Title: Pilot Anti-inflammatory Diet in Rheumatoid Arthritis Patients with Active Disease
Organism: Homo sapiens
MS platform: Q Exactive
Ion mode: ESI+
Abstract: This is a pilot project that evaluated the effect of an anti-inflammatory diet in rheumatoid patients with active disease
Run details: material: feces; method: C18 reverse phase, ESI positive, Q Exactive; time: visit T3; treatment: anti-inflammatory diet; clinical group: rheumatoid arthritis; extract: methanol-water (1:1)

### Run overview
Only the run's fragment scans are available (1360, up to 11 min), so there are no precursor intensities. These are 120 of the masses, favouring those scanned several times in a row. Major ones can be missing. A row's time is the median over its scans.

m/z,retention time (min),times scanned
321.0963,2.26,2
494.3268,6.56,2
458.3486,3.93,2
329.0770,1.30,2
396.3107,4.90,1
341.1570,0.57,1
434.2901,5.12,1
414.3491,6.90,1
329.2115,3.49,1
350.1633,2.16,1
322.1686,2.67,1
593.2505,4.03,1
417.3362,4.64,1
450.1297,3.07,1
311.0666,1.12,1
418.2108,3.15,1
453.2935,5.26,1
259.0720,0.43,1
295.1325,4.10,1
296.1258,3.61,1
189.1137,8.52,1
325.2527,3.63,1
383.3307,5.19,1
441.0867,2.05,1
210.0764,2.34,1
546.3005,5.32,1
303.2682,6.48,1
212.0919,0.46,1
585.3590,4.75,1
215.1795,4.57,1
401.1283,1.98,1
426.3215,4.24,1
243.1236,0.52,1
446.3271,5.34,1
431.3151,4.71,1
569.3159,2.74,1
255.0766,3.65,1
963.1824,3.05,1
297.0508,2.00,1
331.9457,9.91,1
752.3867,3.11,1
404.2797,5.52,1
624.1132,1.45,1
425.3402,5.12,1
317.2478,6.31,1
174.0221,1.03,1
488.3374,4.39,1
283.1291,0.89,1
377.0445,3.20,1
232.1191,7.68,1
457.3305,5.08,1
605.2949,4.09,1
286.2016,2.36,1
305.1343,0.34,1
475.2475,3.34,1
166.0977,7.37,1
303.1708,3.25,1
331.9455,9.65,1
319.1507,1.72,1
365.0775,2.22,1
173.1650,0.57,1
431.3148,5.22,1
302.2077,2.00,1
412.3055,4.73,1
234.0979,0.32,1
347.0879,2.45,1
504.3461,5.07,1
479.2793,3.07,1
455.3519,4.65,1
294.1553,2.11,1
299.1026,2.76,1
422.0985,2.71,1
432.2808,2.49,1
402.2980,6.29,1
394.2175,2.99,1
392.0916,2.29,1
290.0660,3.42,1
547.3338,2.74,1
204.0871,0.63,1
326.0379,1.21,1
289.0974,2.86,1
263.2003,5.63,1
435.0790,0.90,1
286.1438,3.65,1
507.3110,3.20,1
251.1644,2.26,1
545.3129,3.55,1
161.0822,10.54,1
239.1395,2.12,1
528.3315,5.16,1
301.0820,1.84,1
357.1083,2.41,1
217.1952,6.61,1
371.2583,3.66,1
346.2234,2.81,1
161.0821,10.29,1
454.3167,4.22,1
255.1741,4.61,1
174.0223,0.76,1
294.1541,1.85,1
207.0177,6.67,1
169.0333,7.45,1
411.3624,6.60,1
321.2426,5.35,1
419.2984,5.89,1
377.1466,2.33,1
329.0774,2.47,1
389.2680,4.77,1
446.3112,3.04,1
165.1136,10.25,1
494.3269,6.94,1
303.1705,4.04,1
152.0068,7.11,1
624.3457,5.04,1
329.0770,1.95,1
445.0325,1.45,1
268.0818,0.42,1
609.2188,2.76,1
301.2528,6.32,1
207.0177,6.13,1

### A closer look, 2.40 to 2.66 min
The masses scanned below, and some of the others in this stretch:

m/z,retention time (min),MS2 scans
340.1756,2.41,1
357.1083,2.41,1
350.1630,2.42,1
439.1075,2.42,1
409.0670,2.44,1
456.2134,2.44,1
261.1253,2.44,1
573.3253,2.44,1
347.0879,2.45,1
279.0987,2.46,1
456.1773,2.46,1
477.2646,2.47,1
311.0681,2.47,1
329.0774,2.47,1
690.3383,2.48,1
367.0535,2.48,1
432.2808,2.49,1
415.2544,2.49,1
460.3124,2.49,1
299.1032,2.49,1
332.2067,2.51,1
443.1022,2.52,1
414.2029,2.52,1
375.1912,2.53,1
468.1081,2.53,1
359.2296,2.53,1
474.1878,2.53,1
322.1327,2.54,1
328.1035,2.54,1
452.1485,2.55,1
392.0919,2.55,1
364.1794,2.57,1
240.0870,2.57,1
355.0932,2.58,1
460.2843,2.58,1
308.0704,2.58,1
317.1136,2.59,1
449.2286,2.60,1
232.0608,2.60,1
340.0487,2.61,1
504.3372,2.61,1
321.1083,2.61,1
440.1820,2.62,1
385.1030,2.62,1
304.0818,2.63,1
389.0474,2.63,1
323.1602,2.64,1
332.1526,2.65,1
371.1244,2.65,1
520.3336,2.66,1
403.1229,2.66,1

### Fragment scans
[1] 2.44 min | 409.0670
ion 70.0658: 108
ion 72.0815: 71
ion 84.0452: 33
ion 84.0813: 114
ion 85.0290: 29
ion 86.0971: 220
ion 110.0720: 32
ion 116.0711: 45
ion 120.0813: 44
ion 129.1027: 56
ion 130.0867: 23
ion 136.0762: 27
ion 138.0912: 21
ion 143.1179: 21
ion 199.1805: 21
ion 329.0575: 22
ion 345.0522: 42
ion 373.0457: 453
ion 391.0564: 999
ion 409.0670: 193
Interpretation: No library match. Ranked ion formulas (unconfirmed): C20H13N2O8+ 0.88. The first would be C20H12N2O8 as [M+H]+. Precursor loses H2O to 391.0564, 2 H2O to 373.0457. Low-mass fragments fit 129.1027 C6H13N2O+, 86.0971 C5H12N+, 84.0813 C5H10N+, 72.0815 C4H10N+, 70.0658 C4H8N+. Often a marker: 86.0971 (leucine or isoleucine immonium); isomers are possible.

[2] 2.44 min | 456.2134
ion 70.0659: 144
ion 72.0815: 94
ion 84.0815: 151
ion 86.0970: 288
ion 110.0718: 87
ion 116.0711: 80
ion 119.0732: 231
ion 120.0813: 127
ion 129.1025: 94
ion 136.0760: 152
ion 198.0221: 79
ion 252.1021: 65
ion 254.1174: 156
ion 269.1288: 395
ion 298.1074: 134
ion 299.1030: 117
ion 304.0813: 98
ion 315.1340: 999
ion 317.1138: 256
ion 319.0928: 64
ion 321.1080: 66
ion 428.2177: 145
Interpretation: [M+H]+ of C24H29N3O6; a weak lead is Renieramide, CC(C)CC1NC(=O)C(N)Cc2ccc(O)c(c2)Oc2ccc(cc2)CC(C(=O)O)NC1=O or something close to it. (p = 0.51).
Candidates for C24H29N3O6 [M+H]+, with the chance of each:
  Renieramide, CC(C)CC1NC(=O)C(N)Cc2ccc(O)c(c2)Oc2ccc(cc2)CC(C(=O)O)NC1=O: 35%
  CCC(C)C1NC(=O)C(N)Cc2ccc(O)c(c2)Oc2ccc(cc2)CC(C(=O)O)NC1=O (in silico): 7%
  something else: 58%
Peak assignments:
  70.0659 C4H8N+
  72.0815 C4H10N+
  84.0815 C5H10N+
  86.0970 C5H12N+
  110.0718 C5H8N3+
  116.0711 C5H10NO2+
  119.0732 C8H9N+•
  120.0813 C8H10N+
  129.1025 C6H13N2O+
  136.0760 C8H10NO+
  252.1021 C16H14NO2+
  254.1174 C16H16NO2+
  269.1288 C16H17N2O2+
  298.1074 C17H16NO4+
  299.1030 C16H15N2O4+
  304.0813 C15H14NO6+
  315.1340 C17H19N2O4+
  317.1138 C16H17N2O5+
  319.0928 C15H15N2O6+
  321.1080 C15H17N2O6+
  428.2177 C23H30N3O5+ loss of CO

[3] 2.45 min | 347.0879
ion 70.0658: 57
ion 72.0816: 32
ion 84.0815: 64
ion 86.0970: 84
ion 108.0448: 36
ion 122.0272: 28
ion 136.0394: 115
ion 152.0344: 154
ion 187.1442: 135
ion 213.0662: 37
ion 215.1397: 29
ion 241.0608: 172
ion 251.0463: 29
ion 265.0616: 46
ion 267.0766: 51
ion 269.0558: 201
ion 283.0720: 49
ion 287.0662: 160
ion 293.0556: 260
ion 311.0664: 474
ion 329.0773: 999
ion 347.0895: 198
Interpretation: C16H15N2O7+; most likely C16H14N2O7 as [M+H]+. No structure assigned. (p = 0.95).
Peak assignments:
  70.0658 C4H8N+
  136.0394 C7H6NO2+
  152.0344 C7H6NO3+
  241.0608 C13H9N2O3+
  265.0616 C15H9N2O3+
  267.0766 C15H11N2O3+ loss of CH4O4
  269.0558 C14H9N2O4+ loss of C2H6O3
  283.0720 C15H11N2O4+ loss of CH2O2 + H2O
  287.0662 C14H11N2O5+ loss of C2H4O2
  293.0556 C16H9N2O4+ loss of 3 H2O
  311.0664 C16H11N2O5+ loss of 2 H2O
  329.0773 C16H13N2O6+ loss of H2O
  347.0895 precursor

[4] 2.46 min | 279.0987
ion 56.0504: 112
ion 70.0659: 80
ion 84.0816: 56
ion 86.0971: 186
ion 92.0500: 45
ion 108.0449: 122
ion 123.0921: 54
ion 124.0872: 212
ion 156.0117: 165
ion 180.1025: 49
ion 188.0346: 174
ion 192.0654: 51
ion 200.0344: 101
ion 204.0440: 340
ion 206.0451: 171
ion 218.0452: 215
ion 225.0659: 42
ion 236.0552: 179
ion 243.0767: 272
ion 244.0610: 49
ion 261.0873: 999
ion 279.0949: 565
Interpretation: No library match. No confident formula. Precursor loses C3H9NO2 to 188.0346. Low-mass fragments fit 124.0872 C6H10N3+, 123.0921 C7H11N2+, 108.0449 C6H6NO+, 84.0816 C5H10N+, 70.0659 C4H8N+.

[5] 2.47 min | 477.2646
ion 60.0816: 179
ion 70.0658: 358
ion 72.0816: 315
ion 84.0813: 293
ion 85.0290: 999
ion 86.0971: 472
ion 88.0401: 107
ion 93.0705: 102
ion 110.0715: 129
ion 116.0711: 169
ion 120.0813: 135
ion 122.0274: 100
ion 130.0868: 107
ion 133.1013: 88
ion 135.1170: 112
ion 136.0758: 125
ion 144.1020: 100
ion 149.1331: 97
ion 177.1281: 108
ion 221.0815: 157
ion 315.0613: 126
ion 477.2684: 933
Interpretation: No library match. No confident formula. Low-mass fragments fit 149.1331 C11H17+, 144.1020 C7H14NO2+, 136.0758 C8H10NO+, 135.1170 C10H15+, 133.1013 C10H13+, 130.0868 C6H12NO2+, 120.0813 C8H10N+, 116.0711 C5H10NO2+, 110.0715 C5H8N3+, 93.0705 C7H9+, 88.0401 C3H6NO2+, 86.0971 C5H12N+, 85.0290 C4H5O2+, 84.0813 C5H10N+, 72.0816 C4H10N+, 70.0658 C4H8N+, 60.0816 C3H10N+. Often a marker: 86.0971 (leucine or isoleucine immonium), 85.0290 (the acylcarnitine marker), 84.0813 (lysine or pipecolate immonium); isomers are possible.

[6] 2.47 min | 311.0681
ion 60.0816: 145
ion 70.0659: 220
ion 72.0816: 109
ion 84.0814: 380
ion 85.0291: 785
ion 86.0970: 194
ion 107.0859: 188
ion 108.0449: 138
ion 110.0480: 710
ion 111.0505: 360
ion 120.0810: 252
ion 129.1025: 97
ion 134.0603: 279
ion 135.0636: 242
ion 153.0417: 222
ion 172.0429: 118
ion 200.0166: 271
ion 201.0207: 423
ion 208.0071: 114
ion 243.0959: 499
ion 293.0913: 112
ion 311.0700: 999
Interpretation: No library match. No confident formula. Low-mass fragments fit 120.0810 C8H10N+, 108.0449 C6H6NO+, 107.0859 C8H11+, 86.0970 C5H12N+, 85.0291 C4H5O2+, 84.0814 C5H10N+, 72.0816 C4H10N+, 70.0659 C4H8N+. Often a marker: 120.0810 (phenylalanine immonium), 86.0970 (leucine or isoleucine immonium), 85.0291 (the acylcarnitine marker); isomers are possible.

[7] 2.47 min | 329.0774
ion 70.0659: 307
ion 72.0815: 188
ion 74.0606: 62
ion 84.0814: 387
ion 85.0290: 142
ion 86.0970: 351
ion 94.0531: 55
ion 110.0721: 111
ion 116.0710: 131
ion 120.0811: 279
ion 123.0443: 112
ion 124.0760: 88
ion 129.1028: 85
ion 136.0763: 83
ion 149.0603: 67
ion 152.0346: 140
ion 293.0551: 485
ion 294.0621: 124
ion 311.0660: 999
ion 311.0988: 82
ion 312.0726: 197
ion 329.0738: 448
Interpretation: Appears at about the same time as scan 3, and the two masses fit one molecule, C16H14N2O7, as [M+H]+ there and [M+H-H2O]+ here. The ion is then C16H13N2O6+.

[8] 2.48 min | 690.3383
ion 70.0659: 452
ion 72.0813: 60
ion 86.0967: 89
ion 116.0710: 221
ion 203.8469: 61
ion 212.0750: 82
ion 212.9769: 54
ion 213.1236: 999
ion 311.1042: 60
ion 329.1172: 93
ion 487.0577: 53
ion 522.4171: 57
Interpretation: C30H52N5O11S+; most likely C30H51N5O11S as [M+H]+. No structure assigned. (p = 0.87).
Candidates for C30H51N5O11S [M+H]+, with the chance of each:
  CSCCC(NCC(=O)C(O)C(O)C(O)CO)C(=O)NC(C)C(=O)NC(CC(C)C)C(=O)N1CCCC1C(=O)N1CCCC1C(=O)O (in silico): 20%
  something else: 80%
Peak assignments:
  70.0659 C4H8N+
  72.0813 C4H10N+
  86.0967 C5H12N+
  116.0710 C5H10NO2+
  212.0750 C10H14NO2S+
  213.1236 C10H17N2O3+

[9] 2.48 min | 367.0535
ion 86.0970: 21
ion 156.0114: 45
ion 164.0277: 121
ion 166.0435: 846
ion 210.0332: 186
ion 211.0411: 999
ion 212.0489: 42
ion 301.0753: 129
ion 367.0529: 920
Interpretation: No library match. Ranked ion formulas (unconfirmed): C14H15N4O4S2+ 0.36.

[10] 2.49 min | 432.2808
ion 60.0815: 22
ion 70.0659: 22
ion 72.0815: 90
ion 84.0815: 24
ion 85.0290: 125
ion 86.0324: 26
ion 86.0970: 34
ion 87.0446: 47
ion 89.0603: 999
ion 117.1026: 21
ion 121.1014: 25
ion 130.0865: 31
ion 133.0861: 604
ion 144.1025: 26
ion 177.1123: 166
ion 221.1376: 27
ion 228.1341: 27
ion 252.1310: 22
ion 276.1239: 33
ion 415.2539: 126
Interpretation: Likely Nonaethylene glycol, OCCOCCOCCOCCOCCOCCOCCOCCOCCO (C18H38O10, [M+NH4]+). (p = 0.85).
Candidates for C18H38O10 [M+NH4]+, with the chance of each:
  Nonaethylene glycol, OCCOCCOCCOCCOCCOCCOCCOCCOCCO: 85%
  something else: 15%
Peak assignments:
  85.0290 C4H5O2+
  87.0446 C4H7O2+
  89.0603 C4H9O2+ from *CCOCCO
  133.0861 C6H13O3+ from *CCOCCOCCO
  177.1123 C8H17O4+ from *CCOCCOCCOCCO
  415.2539 C18H39O10+ loss of NH3

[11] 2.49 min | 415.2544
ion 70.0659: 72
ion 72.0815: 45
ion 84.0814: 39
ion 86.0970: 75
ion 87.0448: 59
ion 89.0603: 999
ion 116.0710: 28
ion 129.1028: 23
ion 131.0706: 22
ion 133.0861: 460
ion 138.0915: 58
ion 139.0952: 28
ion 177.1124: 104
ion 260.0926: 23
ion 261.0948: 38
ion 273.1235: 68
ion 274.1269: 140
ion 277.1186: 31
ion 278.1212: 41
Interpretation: Elutes with scan 10, and the two masses fit one molecule, C18H38O10, as [M+NH4]+ there and [M+H]+ here. That would make the ion C18H39O10+.
Peak assignments:
  87.0448 C4H7O2+
  89.0603 C4H9O2+
  133.0861 C6H13O3+
  177.1124 C8H17O4+

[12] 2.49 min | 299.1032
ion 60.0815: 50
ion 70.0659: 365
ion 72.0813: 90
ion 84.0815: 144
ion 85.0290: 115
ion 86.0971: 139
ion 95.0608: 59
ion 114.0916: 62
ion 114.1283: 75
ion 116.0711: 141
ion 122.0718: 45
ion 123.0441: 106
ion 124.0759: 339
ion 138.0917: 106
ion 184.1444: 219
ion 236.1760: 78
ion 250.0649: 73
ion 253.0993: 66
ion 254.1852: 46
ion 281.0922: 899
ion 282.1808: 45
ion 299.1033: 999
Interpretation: Tentative composition C16H15N2O4+. A better scan would help confirm this. (p = 0.84).
Peak assignments:
  70.0659 C4H8N+
  85.0290 C4H5O2+
  95.0608 C5H7N2+
  123.0441 C7H7O2+
  124.0759 C7H10NO+
  281.0922 C16H13N2O3+ loss of H2O
  299.1033 precursor

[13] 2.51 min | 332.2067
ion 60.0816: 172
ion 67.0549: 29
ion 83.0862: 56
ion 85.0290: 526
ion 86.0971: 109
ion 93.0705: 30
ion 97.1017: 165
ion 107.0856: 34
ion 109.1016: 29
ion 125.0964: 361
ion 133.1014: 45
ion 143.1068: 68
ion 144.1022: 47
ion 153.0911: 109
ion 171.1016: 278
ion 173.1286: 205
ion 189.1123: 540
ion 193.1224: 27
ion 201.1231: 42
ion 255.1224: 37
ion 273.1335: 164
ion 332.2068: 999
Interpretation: Fragments are those of a acylcarnitine. Mass fits CAR 9:1;O2, C16H29NO6, as [M+H]+.
Peak assignments:
  60.0816 C3H10N+
  67.0549 C5H7+
  83.0862 C6H11+
  85.0290 C4H5O2+
  86.0971 C5H12N+
  93.0705 C7H9+
  97.1017 C7H13+
  107.0856 C8H11+
  109.1016 C8H13+
  125.0964 C8H13O+
  133.1014 C10H13+
  143.1068 C8H15O2+
  144.1022 C7H14NO2+
  153.0911 C9H13O2+
  171.1016 C9H15O3+
  189.1123 C9H17O4+
  255.1224 C13H19O5+
  273.1335 C13H21O6+ loss of C3H9N
  332.2068 precursor

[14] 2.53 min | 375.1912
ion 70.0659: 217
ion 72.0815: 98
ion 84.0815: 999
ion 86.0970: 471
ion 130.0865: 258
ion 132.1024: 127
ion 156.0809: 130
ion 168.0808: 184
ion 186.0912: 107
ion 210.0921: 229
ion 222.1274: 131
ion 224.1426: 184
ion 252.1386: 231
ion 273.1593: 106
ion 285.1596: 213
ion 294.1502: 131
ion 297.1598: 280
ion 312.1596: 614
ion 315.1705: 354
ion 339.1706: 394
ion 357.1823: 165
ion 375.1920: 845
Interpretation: C20H27N2O5+; most likely C20H26N2O5 as [M+H]+. No structure assigned. (p = 0.88).
Peak assignments:
  70.0659 C4H8N+
  72.0815 C4H10N+
  84.0815 C5H10N+
  86.0970 C5H12N+
  130.0865 C6H12NO2+
  132.1024 C6H14NO2+
  156.0809 C11H10N+
  168.0808 C12H10N+
  186.0912 C12H12NO+
  210.0921 C14H12NO+
  222.1274 C16H16N+
  252.1386 C17H18NO+
  273.1593 C16H21N2O2+
  285.1596 C17H21N2O2+ loss of C3H6O3
  294.1502 C19H20NO2+
  297.1598 C18H21N2O2+ loss of C2H6O3
  312.1596 C19H22NO3+ loss of CH5NO2
  315.1705 C18H23N2O3+ loss of C2H4O2
  339.1706 C20H23N2O3+ loss of 2 H2O
  357.1823 C20H25N2O4+ loss of H2O
  375.1920 precursor

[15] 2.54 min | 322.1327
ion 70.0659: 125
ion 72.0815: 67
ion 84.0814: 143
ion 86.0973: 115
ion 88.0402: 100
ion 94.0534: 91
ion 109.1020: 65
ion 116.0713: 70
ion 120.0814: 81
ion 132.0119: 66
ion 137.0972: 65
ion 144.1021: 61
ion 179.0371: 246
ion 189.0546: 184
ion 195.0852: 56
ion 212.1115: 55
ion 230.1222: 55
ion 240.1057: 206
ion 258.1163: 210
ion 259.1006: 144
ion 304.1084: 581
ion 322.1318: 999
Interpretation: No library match. No confident formula. Precursor loses CH2O2 + H2O to 258.1163. Low-mass fragments fit 144.1021 C7H14NO2+, 120.0814 C8H10N+, 116.0713 C5H10NO2+, 109.1020 C8H13+, 86.0973 C5H12N+, 84.0814 C5H10N+, 72.0815 C4H10N+, 70.0659 C4H8N+. Often a marker: 86.0973 (leucine or isoleucine immonium), 84.0814 (lysine or pipecolate immonium), 70.0659 (proline immonium); isomers are possible.

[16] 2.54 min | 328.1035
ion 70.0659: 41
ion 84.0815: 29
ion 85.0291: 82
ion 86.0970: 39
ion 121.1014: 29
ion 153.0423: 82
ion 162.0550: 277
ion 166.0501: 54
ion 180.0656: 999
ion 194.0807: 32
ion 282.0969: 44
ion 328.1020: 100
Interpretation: Tentative composition C14H18NO8+. This spectrum alone may not be enough to confirm it. (p = 0.66).
Peak assignments:
  70.0659 C4H8N+
  85.0291 C4H5O2+
  162.0550 C9H8NO2+
  166.0501 C8H8NO3+
  180.0656 C9H10NO3+
  282.0969 C13H16NO6+ loss of CH2O2
  328.1020 precursor

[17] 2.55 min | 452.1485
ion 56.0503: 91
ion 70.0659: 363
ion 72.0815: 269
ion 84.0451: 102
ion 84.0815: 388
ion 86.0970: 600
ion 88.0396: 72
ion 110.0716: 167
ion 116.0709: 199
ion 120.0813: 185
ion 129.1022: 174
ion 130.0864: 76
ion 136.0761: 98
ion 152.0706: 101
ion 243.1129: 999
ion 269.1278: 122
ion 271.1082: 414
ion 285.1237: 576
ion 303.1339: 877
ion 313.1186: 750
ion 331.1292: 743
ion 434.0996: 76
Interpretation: Tentative composition C20H26N3O7S+. (p = 0.54).
Candidates for C20H25N3O7S [M+H]+, with the chance of each:
  CC1=C(C(=O)O)C(c2cccc([N+](=O)[O-])c2)C(C(=O)CS(=O)(=O)NC(C)C)=C(C)N1C: 15%
  something else: 85%
Peak assignments:
  56.0503 C3H6N+
  70.0659 C4H8N+
  72.0815 C4H10N+
  84.0451 C4H6NO+
  84.0815 C5H10N+
  86.0970 C5H12N+
  88.0396 C3H6NO2+
  110.0716 C5H8N3+
  116.0709 C5H10NO2+
  120.0813 C8H10N+
  129.1022 C6H13N2O+
  130.0864 C6H12NO2+
  136.0761 C8H10NO+
  152.0706 C8H10NO2+
  243.1129 C14H15N2O2+
  271.1082 C15H15N2O3+
  285.1237 C16H17N2O3+
  303.1339 C16H19N2O4+
  313.1186 C17H17N2O4+
  331.1292 C17H19N2O5+

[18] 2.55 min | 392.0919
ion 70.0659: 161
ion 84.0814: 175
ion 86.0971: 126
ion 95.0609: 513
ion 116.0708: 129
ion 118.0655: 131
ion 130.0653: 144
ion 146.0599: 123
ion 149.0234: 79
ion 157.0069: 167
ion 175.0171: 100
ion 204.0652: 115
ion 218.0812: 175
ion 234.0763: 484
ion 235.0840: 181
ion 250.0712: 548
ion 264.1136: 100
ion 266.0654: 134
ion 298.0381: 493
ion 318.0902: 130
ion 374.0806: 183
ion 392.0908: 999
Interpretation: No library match. Ranked ion formulas (unconfirmed): C17H18N3O6S+ 0.44. Low-mass fragments fit 130.0653 C9H8N+, 118.0655 C8H8N+, 116.0708 C5H10NO2+, 95.0609 C5H7N2+, 86.0971 C5H12N+, 84.0814 C5H10N+, 70.0659 C4H8N+. Often a marker: 130.0653 (indole methylene), 86.0971 (leucine or isoleucine immonium), 84.0814 (lysine or pipecolate immonium); isomers are possible.

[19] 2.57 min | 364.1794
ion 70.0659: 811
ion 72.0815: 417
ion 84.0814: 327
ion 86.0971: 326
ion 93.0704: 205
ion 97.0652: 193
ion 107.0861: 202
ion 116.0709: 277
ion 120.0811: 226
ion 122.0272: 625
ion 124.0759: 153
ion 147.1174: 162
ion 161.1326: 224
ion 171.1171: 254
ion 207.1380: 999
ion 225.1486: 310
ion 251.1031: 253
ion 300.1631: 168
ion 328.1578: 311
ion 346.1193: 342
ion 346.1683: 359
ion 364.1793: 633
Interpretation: C16H30NO6S+; most likely C16H29NO6S as [M+H]+. No structure assigned. A better scan would help confirm this. (p = 0.75).
Peak assignments:
  70.0659 C4H8N+
  72.0815 C4H10N+
  84.0814 C5H10N+
  86.0971 C5H12N+
  93.0704 C7H9+
  97.0652 C6H9O+
  107.0861 C8H11+
  116.0709 C5H10NO2+
  120.0811 C8H10N+
  122.0272 C3H8NO2S+
  124.0759 C7H10NO+
  147.1174 C11H15+
  161.1326 C12H17+
  171.1171 C13H15+
  207.1380 C13H19O2+
  225.1486 C13H21O3+
  300.1631 C15H26NO3S+ loss of CH2O2 + H2O
  328.1578 C16H26NO4S+ loss of 2 H2O
  346.1683 C16H28NO5S+ loss of H2O
  364.1793 precursor

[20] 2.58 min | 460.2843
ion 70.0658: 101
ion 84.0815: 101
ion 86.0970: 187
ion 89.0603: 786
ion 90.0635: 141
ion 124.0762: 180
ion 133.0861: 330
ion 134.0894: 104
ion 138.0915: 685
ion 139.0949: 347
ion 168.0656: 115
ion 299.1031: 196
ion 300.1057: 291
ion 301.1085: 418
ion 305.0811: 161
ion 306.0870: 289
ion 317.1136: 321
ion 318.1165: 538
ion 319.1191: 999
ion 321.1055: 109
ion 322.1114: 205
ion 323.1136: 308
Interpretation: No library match. No confident formula. Low-mass fragments fit 138.0915 C8H12NO+, 133.0861 C6H13O3+, 124.0762 C7H10NO+, 89.0603 C4H9O2+, 86.0970 C5H12N+, 84.0815 C5H10N+, 70.0658 C4H8N+. Often a marker: 133.0861 (polyethylene glycol unit), 89.0603 (polyethylene glycol unit), 86.0970 (leucine or isoleucine immonium); isomers are possible.

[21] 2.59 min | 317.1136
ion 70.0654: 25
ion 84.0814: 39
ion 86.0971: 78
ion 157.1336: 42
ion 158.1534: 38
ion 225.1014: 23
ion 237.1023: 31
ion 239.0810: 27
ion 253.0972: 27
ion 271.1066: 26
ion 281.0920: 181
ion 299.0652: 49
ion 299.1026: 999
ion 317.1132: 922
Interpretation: The ion is C16H17N2O5+. A better scan would help confirm this. (p = 0.94).
Peak assignments:
  281.0920 C16H13N2O3+ loss of 2 H2O
  299.1026 C16H15N2O4+ loss of H2O
  317.1132 precursor

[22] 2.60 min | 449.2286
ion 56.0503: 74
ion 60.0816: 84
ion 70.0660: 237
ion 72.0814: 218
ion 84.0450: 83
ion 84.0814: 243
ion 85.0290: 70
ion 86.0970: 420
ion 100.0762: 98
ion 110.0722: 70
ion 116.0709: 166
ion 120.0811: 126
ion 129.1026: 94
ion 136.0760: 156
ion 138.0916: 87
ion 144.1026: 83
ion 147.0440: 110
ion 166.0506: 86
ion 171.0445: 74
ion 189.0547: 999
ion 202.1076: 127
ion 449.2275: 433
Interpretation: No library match. Ranked ion formulas (unconfirmed): C23H33N2O7+ 0.46. Low-mass fragments fit 144.1026 C7H14NO2+, 138.0916 C8H12NO+, 136.0760 C8H10NO+, 129.1026 C6H13N2O+, 120.0811 C8H10N+, 116.0709 C5H10NO2+, 100.0762 C5H10NO+, 86.0970 C5H12N+, 85.0290 C4H5O2+, 84.0814 C5H10N+, 84.0450 C4H6NO+, 72.0814 C4H10N+, 56.0503 C3H6N+. Often a marker: 136.0760 (tyrosine immonium), 86.0970 (leucine or isoleucine immonium), 84.0814 (lysine or pipecolate immonium); isomers are possible.

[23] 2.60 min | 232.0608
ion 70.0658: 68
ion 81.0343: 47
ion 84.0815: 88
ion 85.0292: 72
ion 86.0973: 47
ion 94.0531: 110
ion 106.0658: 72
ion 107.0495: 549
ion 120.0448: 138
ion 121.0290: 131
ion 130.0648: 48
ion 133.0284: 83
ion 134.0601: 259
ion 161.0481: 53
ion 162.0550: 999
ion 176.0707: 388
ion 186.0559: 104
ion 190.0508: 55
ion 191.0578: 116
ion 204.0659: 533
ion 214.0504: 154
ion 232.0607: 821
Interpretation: The ion is C12H10NO4+. (p = 0.98).
Peak assignments:
  81.0343 C5H5O+
  85.0292 C4H5O2+
  107.0495 C7H7O+
  120.0448 C7H6NO+
  121.0290 C7H5O2+
  130.0648 C9H8N+
  133.0284 C8H5O2+ loss of C4H5NO2
  134.0601 C8H8NO+ loss of C4H2O3
  162.0550 C9H8NO2+ loss of C3H2O2
  176.0707 C10H10NO2+ loss of C2O2
  186.0559 C11H8NO2+ loss of CH2O2
  190.0508 C10H8NO3+ loss of C2H2O
  191.0578 C10H9NO3+•
  204.0659 C11H10NO3+ loss of CO
  214.0504 C12H8NO3+ loss of H2O
  232.0607 precursor

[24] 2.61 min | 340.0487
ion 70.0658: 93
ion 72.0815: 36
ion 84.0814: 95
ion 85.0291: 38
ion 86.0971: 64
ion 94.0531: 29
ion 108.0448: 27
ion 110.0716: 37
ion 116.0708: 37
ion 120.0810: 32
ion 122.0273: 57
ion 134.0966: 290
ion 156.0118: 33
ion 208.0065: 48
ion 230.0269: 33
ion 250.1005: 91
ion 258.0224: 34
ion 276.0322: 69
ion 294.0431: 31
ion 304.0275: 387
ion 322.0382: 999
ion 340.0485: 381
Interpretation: Formula C14H13NO7S ([M+H]+), rings plus double bonds: 9. No structure assigned.
Peak assignments:
  70.0658 C4H8N+
  122.0273 C3H8NO2S+
  208.0065 C9H6NO3S+
  276.0322 C13H10NO4S+ loss of CH2O2 + H2O
  304.0275 C14H10NO5S+ loss of 2 H2O
  322.0382 C14H12NO6S+ loss of H2O
  340.0485 precursor

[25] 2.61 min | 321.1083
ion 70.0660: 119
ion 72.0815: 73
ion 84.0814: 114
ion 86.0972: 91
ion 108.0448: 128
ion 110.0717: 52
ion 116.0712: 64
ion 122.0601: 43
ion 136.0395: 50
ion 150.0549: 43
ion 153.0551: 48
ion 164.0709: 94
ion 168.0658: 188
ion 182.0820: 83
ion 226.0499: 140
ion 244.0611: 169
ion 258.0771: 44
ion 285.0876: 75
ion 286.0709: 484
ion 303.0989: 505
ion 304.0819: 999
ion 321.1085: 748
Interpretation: The ion is C15H17N2O6+. (p = 0.98).
Peak assignments:
  70.0660 C4H8N+
  72.0815 C4H10N+
  84.0814 C5H10N+
  86.0972 C5H12N+
  108.0448 C6H6NO+
  116.0712 C5H10NO2+
  122.0601 C7H8NO+
  136.0395 C7H6NO2+
  150.0549 C8H8NO2+
  153.0551 C8H9O3+
  164.0709 C9H10NO2+
  168.0658 C8H10NO3+
  182.0820 C9H12NO3+
  226.0499 C13H8NO3+
  244.0611 C13H10NO4+ loss of C2H7NO2
  258.0771 C14H12NO4+ loss of CH5NO2
  285.0876 C15H13N2O4+ loss of 2 H2O
  286.0709 C15H12NO5+ loss of H2O + NH3
  303.0989 C15H15N2O5+ loss of H2O
  304.0819 C15H14NO6+ loss of NH3
  321.1085 precursor

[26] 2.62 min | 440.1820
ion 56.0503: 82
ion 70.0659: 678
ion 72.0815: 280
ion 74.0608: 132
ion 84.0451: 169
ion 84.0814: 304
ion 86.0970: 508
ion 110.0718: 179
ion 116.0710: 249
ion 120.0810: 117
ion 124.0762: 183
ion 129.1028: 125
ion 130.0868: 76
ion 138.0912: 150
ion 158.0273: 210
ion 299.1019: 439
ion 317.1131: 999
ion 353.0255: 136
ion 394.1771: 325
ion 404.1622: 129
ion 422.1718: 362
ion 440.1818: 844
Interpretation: Tentative composition C23H26N3O6+. Another ion of the same compound would help confirm this. (p = 0.51).
Peak assignments:
  56.0503 C3H6N+
  70.0659 C4H8N+
  72.0815 C4H10N+
  74.0608 C3H8NO+
  84.0451 C4H6NO+
  84.0814 C5H10N+
  86.0970 C5H12N+
  110.0718 C5H8N3+
  116.0710 C5H10NO2+
  120.0810 C8H10N+
  124.0762 C7H10NO+
  129.1028 C6H13N2O+
  130.0868 C6H12NO2+
  138.0912 C8H12NO+
  317.1131 C16H17N2O5+
  394.1771 C22H24N3O4+ loss of CH2O2
  404.1622 C23H22N3O4+ loss of 2 H2O
  422.1718 C23H24N3O5+ loss of H2O
  440.1818 precursor

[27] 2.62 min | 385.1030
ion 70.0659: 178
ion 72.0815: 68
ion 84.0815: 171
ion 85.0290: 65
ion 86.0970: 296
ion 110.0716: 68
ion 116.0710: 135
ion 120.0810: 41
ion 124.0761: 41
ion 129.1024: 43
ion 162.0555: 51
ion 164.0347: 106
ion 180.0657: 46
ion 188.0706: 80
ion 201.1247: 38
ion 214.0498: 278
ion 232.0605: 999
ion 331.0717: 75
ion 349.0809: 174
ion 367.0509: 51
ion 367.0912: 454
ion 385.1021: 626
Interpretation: Tentative composition C19H17N2O7+. (p = 0.82). Class: Benzene and substituted derivatives.
Peak assignments:
  70.0659 C4H8N+
  84.0815 C5H10N+
  85.0290 C4H5O2+
  116.0710 C5H10NO2+
  120.0810 C8H10N+
  124.0761 C7H10NO+
  162.0555 C9H8NO2+
  164.0347 C8H6NO3+
  180.0657 C9H10NO3+
  188.0706 C11H10NO2+
  214.0498 C12H8NO3+
  232.0605 C12H10NO4+
  331.0717 C19H11N2O4+ loss of 3 H2O
  385.1021 precursor

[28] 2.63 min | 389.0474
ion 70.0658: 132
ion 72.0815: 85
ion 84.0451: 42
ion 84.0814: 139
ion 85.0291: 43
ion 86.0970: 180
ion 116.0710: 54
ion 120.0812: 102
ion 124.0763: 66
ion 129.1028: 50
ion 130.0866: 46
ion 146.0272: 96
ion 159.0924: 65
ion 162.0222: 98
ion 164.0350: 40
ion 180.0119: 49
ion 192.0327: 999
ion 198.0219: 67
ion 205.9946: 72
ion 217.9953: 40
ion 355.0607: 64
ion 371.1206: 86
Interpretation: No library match. Ranked ion formulas (unconfirmed): C14H17N2O7S2+ 0.59. The first would be C14H16N2O7S2 as [M+H]+. Under C14H17N2O7S2+: assigned product ions: 355.0607 C14H15N2O7S+, 205.9946 C6H8NO3S2+, 198.0219 C8H8NO3S+, 192.0327 C6H10NO4S+, 180.0119 C8H6NO2S+, 162.0222 C5H8NO3S+, 159.0924 C10H11N2+, 146.0272 C5H8NO2S+, 130.0866 C6H12NO2+, 129.1028 C6H13N2O+, 124.0763 C7H10NO+, 120.0812 C8H10N+, 116.0710 C5H10NO2+, 86.0970 C5H12N+, 85.0291 C4H5O2+, 84.0814 C5H10N+, 84.0451 C4H6NO+, 72.0815 C4H10N+, 70.0658 C4H8N+.

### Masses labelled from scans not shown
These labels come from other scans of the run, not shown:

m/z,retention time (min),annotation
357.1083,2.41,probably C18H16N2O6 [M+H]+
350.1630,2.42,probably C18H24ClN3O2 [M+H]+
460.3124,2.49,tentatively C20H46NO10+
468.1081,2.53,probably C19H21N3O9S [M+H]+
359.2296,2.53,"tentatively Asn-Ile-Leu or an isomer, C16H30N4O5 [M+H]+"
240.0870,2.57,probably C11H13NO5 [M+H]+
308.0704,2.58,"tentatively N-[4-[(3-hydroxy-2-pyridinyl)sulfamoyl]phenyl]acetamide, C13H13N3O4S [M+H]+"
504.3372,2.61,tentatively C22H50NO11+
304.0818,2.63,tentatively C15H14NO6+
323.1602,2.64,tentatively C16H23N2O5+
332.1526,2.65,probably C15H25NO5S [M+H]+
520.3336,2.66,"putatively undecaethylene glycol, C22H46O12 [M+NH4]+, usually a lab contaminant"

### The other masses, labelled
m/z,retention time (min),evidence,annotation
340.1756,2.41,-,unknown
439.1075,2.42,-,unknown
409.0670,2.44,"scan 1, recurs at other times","unknown (perhaps background, or a peak's tail)"
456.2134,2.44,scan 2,"tentatively Renieramide or an isomer, C24H29N3O6 [M+H]+"
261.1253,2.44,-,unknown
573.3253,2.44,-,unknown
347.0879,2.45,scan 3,probably C16H14N2O7 [M+H]+
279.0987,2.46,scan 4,unknown
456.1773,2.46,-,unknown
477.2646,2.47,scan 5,unknown
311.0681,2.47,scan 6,unknown
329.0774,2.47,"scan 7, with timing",probably [M+H-H2O]+ of the molecule that gives 347.0879 (C16H14N2O7)
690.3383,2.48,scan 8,probably C30H51N5O11S [M+H]+
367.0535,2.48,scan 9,unknown
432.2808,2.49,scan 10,"likely Nonaethylene glycol, C18H38O10 [M+NH4]+, usually a lab contaminant"
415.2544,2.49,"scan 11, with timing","probably [M+H]+ of the molecule that gives 432.2808 (likely Nonaethylene glycol), usually a lab contaminant"
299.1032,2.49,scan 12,tentatively C16H15N2O4+
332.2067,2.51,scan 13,"CAR 9:1;O2, C16H29NO6 [M+H]+"
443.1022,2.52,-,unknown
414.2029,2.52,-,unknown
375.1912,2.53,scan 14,probably C20H26N2O5 [M+H]+
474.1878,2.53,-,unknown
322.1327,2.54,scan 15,unknown
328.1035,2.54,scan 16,tentatively C14H18NO8+
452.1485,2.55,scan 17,tentatively C20H26N3O7S+
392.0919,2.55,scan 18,unknown
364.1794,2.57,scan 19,probably C16H29NO6S [M+H]+
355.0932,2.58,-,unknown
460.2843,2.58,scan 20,unknown
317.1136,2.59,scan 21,probably C16H17N2O5+
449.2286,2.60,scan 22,unknown
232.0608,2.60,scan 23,C12H10NO4+
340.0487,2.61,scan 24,probably C14H13NO7S [M+H]+
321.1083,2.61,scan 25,C15H17N2O6+
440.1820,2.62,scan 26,tentatively C23H26N3O6+
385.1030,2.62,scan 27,tentatively C19H17N2O7+
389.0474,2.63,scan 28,unknown
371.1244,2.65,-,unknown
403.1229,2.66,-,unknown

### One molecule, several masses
- At 2.45 min, 2 masses probably come from one molecule, C16H14N2O7: 347.0879 [M+H]+ and 329.0774 [M+H-H2O]+.
- At 2.49 min, 2 masses probably come from one molecule, likely Nonaethylene glycol (C18H38O10), usually a lab contaminant: 432.2808 [M+NH4]+ and 415.2544 [M+H]+.